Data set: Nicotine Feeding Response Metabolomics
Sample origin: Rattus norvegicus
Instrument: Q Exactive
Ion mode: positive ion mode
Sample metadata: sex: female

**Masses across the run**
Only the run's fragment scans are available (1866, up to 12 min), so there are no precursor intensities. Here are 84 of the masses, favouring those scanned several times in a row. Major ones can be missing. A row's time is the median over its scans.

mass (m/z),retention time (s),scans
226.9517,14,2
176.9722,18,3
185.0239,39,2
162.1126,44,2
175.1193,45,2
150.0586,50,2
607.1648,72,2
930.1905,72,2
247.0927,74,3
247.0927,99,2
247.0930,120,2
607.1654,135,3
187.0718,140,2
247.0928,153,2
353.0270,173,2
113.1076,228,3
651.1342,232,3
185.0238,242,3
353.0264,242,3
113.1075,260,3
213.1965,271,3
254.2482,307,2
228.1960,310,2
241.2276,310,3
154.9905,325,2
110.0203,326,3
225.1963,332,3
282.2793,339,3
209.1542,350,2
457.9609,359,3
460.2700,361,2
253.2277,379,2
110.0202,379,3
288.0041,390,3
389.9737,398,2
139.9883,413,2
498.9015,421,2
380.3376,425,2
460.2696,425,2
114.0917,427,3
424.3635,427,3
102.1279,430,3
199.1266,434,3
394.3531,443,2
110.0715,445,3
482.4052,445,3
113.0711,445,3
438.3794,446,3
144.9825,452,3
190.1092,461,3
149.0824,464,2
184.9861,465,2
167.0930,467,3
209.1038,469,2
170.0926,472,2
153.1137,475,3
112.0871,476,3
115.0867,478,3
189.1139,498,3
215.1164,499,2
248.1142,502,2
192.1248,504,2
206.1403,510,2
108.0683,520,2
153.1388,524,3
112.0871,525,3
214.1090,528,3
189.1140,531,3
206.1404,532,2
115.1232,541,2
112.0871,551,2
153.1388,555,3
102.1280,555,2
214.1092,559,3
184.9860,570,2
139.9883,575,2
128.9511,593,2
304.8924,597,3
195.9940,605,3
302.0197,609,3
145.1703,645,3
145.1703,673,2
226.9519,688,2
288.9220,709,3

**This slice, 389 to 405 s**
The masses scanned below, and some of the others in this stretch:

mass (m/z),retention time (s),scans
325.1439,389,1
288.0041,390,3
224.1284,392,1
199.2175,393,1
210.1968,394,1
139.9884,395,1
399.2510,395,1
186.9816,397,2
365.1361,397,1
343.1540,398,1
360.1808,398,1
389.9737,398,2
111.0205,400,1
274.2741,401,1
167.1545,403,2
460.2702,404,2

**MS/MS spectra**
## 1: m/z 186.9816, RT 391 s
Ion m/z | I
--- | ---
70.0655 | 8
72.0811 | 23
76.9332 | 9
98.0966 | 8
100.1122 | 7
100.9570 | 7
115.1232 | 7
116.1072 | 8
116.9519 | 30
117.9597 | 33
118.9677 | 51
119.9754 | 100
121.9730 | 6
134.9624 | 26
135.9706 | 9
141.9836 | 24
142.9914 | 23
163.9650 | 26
Reads as inorganic or metal-containing ion. (p = 0.80)

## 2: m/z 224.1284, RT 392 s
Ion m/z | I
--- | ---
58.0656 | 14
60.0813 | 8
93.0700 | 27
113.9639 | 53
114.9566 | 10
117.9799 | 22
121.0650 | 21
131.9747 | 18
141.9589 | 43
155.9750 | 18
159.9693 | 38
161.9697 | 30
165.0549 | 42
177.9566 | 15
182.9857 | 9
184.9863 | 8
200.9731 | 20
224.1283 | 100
Tentative composition C12H18NO3+. This spectrum alone may not be enough to confirm it. Much of the strong signal is not assigned to this ion.

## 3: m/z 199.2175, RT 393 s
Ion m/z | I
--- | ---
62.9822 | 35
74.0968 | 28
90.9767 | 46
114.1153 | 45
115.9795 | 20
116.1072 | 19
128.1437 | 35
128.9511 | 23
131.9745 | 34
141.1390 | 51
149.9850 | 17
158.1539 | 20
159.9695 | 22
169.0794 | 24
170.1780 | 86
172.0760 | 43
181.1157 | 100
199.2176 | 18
Fragments with one fitting formula: 141.1390 C8H17N2+, 128.1437 C8H18N+, 74.0968 C4H12N+.

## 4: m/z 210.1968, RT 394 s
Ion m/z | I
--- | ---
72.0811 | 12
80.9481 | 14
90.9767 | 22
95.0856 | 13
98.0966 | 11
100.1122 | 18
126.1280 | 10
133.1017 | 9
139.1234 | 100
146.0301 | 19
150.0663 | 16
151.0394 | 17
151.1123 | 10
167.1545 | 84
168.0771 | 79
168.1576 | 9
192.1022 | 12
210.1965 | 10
Tentative composition C12H24N3+. (p = 0.58).
Assigned peaks: m/z 210.1965 precursor; m/z 167.1545 C10H19N2+ (loss of C2H5N); m/z 139.1234 C8H15N2+ (loss of C4H9N); m/z 126.1280 C8H16N+ (loss of C4H8N2); m/z 100.1122 C6H14N+; m/z 98.0966 C6H12N+; m/z 95.0856 C7H11+; m/z 72.0811 C4H10N+

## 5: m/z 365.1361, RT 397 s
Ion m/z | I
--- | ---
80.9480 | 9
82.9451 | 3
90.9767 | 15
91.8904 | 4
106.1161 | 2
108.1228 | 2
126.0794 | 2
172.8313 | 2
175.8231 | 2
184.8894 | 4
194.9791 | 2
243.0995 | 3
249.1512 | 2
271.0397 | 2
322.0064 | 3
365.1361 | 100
Tentative composition C20H22NaO5+. Another ion of the same compound would help confirm this.

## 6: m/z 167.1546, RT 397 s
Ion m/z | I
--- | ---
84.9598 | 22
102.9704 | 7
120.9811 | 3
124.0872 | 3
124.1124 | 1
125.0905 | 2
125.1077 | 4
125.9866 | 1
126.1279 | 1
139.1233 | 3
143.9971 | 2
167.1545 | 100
Tentative composition C10H19N2+. This spectrum alone may not be enough to confirm it.

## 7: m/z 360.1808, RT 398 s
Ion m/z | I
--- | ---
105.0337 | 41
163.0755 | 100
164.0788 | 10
[M+NH4]+ of C20H22O5; best candidate, uncertain: Di(propylene glycol) dibenzoate, CC(COCC(C)OC(=O)c1ccccc1)OC(=O)c1ccccc1. (p = 0.63).
Assigned peaks: m/z 163.0755 C10H11O2+; m/z 105.0337 C7H5O+
Candidates for C20H22O5 [M+NH4]+, with the chance of each: Di(propylene glycol) dibenzoate, CC(COCC(C)OC(=O)c1ccccc1)OC(=O)c1ccccc1 (0.63); 2-(2-benzoyloxypropoxy)propyl benzoate, CC(COC(=O)c1ccccc1)OCC(C)OC(=O)c1ccccc1 (0.14); 2-(1-benzoyloxypropan-2-yloxy)propyl benzoate, CC(COC(=O)c1ccccc1)OC(C)COC(=O)c1ccccc1 (0.06); 3-(3-benzoyloxypropoxy)propyl benzoate, O=C(OCCCOCCCOC(=O)c1ccccc1)c1ccccc1 (0.04); none of these (0.13)

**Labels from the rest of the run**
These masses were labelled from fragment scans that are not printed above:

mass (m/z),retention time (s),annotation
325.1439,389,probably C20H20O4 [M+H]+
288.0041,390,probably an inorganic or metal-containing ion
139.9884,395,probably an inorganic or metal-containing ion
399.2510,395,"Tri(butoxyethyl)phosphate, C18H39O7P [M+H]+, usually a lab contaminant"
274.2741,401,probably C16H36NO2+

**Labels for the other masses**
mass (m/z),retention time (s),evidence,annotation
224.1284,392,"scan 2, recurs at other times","tentatively C12H18NO3+ (the spectrum may be mixed) (perhaps background, or a peak's tail)"
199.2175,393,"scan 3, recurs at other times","unlabelled (perhaps background, or a peak's tail)"
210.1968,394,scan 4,tentatively C12H24N3+
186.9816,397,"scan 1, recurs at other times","probably an inorganic or metal-containing ion (perhaps background, or a peak's tail)"
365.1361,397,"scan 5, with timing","probably [M+Na]+ of the molecule that gives 360.1808 (tentatively Di(propylene glycol) dibenzoate), usually a lab contaminant"
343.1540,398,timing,"probably [M+H]+ of the molecule that gives 360.1808 (tentatively Di(propylene glycol) dibenzoate), usually a lab contaminant"
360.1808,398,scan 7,"tentatively Di(propylene glycol) dibenzoate, C20H22O5 [M+NH4]+, usually a lab contaminant"
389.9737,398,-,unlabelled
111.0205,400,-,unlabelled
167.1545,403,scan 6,tentatively C10H19N2+
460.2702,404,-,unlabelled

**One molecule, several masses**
- At 398 s, 3 masses probably come from one molecule, tentatively Di(propylene glycol) dibenzoate (C20H22O5), usually a lab contaminant: 360.1808 [M+NH4]+, 343.1540 [M+H]+ and 365.1361 [M+Na]+.